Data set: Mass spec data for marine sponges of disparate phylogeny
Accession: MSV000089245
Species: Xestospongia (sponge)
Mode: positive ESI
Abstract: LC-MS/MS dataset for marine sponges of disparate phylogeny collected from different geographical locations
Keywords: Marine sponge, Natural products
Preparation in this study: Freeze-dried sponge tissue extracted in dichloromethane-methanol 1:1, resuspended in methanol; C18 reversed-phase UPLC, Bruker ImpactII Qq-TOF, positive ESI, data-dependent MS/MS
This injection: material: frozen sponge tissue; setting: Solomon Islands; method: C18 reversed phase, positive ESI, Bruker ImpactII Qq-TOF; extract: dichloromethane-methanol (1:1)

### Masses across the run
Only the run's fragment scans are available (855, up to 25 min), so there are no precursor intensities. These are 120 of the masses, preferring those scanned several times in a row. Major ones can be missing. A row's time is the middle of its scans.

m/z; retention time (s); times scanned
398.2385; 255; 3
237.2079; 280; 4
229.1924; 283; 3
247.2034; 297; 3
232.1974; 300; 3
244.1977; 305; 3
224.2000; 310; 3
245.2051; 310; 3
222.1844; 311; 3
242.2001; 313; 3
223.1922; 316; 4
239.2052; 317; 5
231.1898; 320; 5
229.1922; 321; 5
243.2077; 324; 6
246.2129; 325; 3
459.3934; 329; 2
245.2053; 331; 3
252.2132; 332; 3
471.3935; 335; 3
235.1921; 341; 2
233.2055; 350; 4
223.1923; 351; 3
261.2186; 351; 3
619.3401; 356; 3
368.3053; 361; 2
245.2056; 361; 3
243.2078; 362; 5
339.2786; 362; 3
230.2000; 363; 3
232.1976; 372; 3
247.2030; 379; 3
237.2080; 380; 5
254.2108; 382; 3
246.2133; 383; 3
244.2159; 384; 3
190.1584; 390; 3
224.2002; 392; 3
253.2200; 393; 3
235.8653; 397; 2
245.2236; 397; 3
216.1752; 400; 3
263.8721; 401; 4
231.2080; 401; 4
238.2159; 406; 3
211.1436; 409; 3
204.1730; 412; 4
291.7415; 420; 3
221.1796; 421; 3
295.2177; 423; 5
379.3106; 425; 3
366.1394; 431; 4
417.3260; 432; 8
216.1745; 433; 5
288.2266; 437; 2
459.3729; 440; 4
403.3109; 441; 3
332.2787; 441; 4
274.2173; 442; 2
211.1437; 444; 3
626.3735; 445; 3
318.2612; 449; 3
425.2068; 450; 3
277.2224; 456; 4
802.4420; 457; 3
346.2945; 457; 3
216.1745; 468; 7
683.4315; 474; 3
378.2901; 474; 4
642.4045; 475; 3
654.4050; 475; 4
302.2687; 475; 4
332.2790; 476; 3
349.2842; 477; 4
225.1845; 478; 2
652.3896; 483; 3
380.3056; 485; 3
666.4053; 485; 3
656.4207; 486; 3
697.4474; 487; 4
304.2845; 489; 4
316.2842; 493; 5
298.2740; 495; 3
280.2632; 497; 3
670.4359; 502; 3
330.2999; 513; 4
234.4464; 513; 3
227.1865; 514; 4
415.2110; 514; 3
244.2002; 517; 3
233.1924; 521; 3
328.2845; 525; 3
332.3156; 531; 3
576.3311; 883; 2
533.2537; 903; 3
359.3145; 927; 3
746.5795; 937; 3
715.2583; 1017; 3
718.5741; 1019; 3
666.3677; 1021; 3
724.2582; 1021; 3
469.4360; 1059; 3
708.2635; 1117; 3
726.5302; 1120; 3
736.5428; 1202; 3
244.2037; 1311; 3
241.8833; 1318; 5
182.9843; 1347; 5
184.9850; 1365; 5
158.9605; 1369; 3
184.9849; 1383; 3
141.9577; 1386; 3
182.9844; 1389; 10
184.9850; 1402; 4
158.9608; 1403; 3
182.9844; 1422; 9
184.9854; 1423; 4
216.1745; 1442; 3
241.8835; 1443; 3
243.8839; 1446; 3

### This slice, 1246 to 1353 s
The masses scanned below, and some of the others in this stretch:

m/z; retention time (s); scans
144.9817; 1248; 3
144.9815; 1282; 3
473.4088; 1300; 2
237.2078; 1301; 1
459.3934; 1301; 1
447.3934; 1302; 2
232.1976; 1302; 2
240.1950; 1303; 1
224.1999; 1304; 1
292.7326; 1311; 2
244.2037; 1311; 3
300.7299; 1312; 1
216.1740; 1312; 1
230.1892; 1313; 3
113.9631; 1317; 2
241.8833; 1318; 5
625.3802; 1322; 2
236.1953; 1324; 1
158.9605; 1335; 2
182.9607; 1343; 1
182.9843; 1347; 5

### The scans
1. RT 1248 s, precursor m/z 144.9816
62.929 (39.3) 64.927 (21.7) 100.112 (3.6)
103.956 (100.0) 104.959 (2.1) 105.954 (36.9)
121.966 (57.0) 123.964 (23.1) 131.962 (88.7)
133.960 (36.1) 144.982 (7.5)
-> Reads as inorganic or metal-containing ion.

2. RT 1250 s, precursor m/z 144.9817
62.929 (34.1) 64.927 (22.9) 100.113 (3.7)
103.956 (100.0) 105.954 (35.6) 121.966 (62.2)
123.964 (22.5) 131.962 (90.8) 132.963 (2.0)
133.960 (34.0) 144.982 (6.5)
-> Reads as inorganic or metal-containing ion.

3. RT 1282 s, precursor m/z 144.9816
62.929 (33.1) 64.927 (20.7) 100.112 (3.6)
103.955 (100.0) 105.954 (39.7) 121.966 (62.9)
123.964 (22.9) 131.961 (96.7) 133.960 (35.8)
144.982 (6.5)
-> Reads as inorganic or metal-containing ion.

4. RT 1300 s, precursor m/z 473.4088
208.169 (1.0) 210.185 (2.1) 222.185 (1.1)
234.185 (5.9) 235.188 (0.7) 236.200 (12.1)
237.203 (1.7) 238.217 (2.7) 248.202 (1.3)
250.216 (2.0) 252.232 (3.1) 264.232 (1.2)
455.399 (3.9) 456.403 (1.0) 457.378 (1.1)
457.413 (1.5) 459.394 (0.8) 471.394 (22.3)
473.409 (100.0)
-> C30H53N2O2+; most likely C30H52N2O2 as [M+H]+. No structure assigned.
Chance of each structure for C30H52N2O2 [M+H]+: CC1CN2CCCC3CCCCCCC4OC5C(CCCCCC(C1=O)C32)CCCN5CC4C: 0.22; something else: 0.78
Annotated peaks: m/z 208.169 C13H22NO+; m/z 210.185 C13H24NO+; m/z 222.185 C14H24NO+; m/z 234.185 C15H24NO+; m/z 236.200 C15H26NO+; m/z 238.217 C15H28NO+; m/z 248.202 C16H26NO+; m/z 250.216 C16H28NO+; m/z 252.232 C16H30NO+; m/z 264.232 C17H30NO+; m/z 455.399 C30H51N2O+; m/z 457.378 C29H49N2O2+; m/z 473.409 C30H53N2O2+ precursor

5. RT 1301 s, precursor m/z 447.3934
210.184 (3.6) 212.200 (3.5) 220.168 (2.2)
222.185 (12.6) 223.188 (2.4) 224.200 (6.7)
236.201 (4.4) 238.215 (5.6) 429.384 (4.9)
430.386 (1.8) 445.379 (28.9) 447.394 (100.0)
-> C28H51N2O2+; most likely C28H50N2O2 as [M+H]+. No structure assigned.
Chance of each structure for C28H50N2O2 [M+H]+: xestospongin c, C1CCCC2CCCN3CCC(CCCCCCC4CCCN5CCC(CC1)OC45)OC23: 0.09; OC1CCCCCCC2=CCCN(CCC(O)CCCCCCC3=CCCN(CC1)C3)C2: 0.09; something else: 0.82
Annotated peaks: m/z 210.184 C13H24NO+; m/z 212.200 C13H26NO+; m/z 220.168 C14H22NO+; m/z 222.185 C14H24NO+; m/z 224.200 C14H26NO+; m/z 236.201 C15H26NO+; m/z 238.215 C15H28NO+; m/z 429.384 C28H49N2O+; m/z 447.394 C28H51N2O2+ precursor

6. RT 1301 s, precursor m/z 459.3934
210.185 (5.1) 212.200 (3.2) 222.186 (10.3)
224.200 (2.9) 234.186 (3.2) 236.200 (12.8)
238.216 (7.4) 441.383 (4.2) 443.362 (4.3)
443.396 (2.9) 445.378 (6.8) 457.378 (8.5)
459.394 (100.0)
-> C29H51N2O2+; most likely C29H50N2O2 as [M+H]+. No structure assigned.
Annotated peaks: m/z 210.185 C13H24NO+; m/z 212.200 C13H26NO+; m/z 222.186 C14H24NO+; m/z 224.200 C14H26NO+; m/z 234.186 C15H24NO+; m/z 236.200 C15H26NO+; m/z 238.216 C15H28NO+; m/z 441.383 C29H49N2O+; m/z 443.362 C28H47N2O2+; m/z 445.378 C28H49N2O2+; m/z 459.394 C29H51N2O2+ precursor

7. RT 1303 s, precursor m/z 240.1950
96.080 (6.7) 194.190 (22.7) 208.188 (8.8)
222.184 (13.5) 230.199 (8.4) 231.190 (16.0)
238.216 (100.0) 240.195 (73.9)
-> Tentative composition C14H26NO2+.

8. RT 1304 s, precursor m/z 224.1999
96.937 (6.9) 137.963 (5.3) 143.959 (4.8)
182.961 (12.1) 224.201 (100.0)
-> Tentative composition C14H26NO+. A better scan would help confirm this.

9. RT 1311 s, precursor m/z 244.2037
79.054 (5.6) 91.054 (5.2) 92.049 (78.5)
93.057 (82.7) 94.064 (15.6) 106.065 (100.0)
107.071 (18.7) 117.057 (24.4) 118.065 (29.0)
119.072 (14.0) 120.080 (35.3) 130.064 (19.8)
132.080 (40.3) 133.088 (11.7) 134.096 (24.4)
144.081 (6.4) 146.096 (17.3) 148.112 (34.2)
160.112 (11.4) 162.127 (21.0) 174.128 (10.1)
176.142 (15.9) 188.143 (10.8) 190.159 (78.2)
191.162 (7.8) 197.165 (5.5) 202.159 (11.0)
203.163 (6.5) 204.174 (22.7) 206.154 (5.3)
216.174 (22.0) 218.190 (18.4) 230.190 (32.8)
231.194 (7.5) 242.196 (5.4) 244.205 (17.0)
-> C17H26N+; most likely C17H25N as [M+H]+. No structure assigned.
Annotated peaks: m/z 79.054 C6H7+; m/z 91.054 C7H7+; m/z 92.049 C6H6N+; m/z 94.064 C6H8N+; m/z 106.065 C7H8N+; m/z 118.065 C8H8N+; m/z 130.064 C9H8N+; m/z 244.205 C17H26N+ precursor

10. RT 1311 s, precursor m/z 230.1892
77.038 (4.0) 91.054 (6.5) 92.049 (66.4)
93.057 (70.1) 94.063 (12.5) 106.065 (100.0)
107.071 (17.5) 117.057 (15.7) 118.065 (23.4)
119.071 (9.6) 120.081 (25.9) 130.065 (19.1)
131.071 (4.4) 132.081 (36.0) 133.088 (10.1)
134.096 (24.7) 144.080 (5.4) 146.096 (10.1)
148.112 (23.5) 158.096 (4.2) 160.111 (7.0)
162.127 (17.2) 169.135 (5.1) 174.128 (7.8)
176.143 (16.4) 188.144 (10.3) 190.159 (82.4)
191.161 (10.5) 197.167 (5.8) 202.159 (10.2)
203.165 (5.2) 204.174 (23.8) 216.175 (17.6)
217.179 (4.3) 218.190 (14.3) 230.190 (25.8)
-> Composition C16H24N+; not identified further.
Annotated peaks: m/z 91.054 C7H7+; m/z 92.049 C6H6N+; m/z 106.065 C7H8N+; m/z 118.065 C8H8N+; m/z 130.065 C9H8N+

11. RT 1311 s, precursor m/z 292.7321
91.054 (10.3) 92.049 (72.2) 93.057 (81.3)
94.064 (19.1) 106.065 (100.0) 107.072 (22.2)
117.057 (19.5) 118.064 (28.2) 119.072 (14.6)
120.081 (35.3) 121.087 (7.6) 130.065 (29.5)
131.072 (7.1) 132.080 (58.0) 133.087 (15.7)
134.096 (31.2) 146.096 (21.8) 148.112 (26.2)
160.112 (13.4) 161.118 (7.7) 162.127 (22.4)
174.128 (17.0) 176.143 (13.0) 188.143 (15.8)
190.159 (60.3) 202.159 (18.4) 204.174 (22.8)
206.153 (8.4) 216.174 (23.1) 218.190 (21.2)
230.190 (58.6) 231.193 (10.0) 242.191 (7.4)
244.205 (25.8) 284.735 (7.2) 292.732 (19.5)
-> Low-mass fragments fit 92.049 C6H6N+, 91.054 C7H7+.

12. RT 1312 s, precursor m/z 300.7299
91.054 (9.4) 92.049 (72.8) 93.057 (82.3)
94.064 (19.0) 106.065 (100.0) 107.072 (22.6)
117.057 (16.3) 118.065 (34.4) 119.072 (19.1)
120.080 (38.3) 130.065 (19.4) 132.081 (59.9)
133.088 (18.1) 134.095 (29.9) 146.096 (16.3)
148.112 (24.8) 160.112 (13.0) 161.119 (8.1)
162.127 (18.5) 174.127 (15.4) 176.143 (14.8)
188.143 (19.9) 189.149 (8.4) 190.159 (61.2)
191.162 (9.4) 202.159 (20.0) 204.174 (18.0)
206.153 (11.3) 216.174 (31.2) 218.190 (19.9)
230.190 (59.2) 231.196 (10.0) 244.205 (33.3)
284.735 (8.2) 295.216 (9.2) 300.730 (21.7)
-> Low-mass fragments fit 92.049 C6H6N+, 91.054 C7H7+.

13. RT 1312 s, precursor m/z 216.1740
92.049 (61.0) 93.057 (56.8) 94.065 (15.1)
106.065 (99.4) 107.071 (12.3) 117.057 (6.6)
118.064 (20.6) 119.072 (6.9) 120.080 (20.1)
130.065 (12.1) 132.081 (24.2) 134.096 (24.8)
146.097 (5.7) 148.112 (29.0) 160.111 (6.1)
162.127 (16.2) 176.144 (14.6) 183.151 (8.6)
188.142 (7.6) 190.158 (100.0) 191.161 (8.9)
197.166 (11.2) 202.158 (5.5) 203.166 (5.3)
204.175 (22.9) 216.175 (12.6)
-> Composition C15H22N+; not identified further.
Annotated peaks: m/z 92.049 C6H6N+; m/z 94.065 C6H8N+; m/z 106.065 C7H8N+; m/z 118.064 C8H8N+; m/z 130.065 C9H8N+

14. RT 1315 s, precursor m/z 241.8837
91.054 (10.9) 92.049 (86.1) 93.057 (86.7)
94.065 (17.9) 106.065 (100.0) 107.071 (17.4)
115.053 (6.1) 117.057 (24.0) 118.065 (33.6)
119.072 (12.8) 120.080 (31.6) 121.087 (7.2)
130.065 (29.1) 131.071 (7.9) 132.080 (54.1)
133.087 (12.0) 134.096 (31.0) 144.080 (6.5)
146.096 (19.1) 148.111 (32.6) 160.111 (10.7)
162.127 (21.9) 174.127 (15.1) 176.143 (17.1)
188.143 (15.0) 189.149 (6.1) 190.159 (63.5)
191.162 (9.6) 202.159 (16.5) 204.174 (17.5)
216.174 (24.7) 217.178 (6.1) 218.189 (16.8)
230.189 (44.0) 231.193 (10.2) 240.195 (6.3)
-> No annotation.

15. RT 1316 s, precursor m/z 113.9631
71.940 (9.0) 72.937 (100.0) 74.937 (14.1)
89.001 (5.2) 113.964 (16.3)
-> Reads as inorganic or metal-containing ion.

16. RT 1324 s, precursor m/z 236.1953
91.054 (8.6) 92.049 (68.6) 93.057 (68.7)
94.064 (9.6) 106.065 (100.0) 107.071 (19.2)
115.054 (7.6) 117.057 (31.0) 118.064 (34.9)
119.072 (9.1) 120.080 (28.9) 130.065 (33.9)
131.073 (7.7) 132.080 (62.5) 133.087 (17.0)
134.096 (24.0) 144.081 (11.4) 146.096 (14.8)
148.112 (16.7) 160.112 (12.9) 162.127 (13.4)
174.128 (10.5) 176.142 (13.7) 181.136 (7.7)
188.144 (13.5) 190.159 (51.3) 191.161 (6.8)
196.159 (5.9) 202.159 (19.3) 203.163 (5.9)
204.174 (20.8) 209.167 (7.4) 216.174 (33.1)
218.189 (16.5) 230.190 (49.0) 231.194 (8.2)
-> Unknown.

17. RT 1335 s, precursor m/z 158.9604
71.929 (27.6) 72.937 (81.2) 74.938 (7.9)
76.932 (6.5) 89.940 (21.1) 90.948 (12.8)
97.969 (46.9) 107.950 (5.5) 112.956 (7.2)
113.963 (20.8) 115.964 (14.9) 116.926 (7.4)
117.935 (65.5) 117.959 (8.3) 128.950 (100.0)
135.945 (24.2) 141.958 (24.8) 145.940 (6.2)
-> Reads as iron adduct ion (FeC3H5NO3+).

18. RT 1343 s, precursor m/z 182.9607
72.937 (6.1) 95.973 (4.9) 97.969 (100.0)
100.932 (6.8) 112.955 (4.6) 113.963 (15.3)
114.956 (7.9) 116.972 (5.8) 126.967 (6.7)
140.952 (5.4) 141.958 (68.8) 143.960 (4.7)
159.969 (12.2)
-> Reads as inorganic or metal-containing ion.

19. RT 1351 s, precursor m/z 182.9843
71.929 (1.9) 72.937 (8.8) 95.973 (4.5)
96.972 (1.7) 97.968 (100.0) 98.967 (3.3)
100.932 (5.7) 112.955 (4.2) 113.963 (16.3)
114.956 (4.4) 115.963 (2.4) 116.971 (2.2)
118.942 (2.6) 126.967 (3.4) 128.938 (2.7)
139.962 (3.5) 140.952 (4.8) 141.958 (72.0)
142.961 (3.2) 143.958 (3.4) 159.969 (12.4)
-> Reads as inorganic or metal-containing ion.

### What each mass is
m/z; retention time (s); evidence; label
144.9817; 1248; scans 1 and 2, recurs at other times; probably an inorganic or metal-containing ion (perhaps background, or a peak's tail)
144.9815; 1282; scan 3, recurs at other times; probably an inorganic or metal-containing ion (perhaps background, or a peak's tail)
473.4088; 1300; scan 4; probably C30H52N2O2 [M+H]+
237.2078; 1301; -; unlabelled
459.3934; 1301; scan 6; probably C29H50N2O2 [M+H]+
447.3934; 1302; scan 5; probably C28H50N2O2 [M+H]+
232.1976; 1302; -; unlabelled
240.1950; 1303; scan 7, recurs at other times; tentatively C14H26NO2+ (perhaps background, or a peak's tail)
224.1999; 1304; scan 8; tentatively C14H26NO+
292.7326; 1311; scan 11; unlabelled
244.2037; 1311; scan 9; probably C17H25N [M+H]+
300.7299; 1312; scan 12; unlabelled
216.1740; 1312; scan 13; C15H22N+
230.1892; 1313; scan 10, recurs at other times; C16H24N+ (perhaps background, or a peak's tail)
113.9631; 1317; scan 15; probably an inorganic or metal-containing ion
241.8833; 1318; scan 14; unlabelled
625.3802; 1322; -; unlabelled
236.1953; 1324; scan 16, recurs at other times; unlabelled (perhaps background, or a peak's tail)
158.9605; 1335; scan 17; probably an iron adduct ion
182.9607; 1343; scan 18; probably an inorganic or metal-containing ion
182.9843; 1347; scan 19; probably an inorganic or metal-containing ion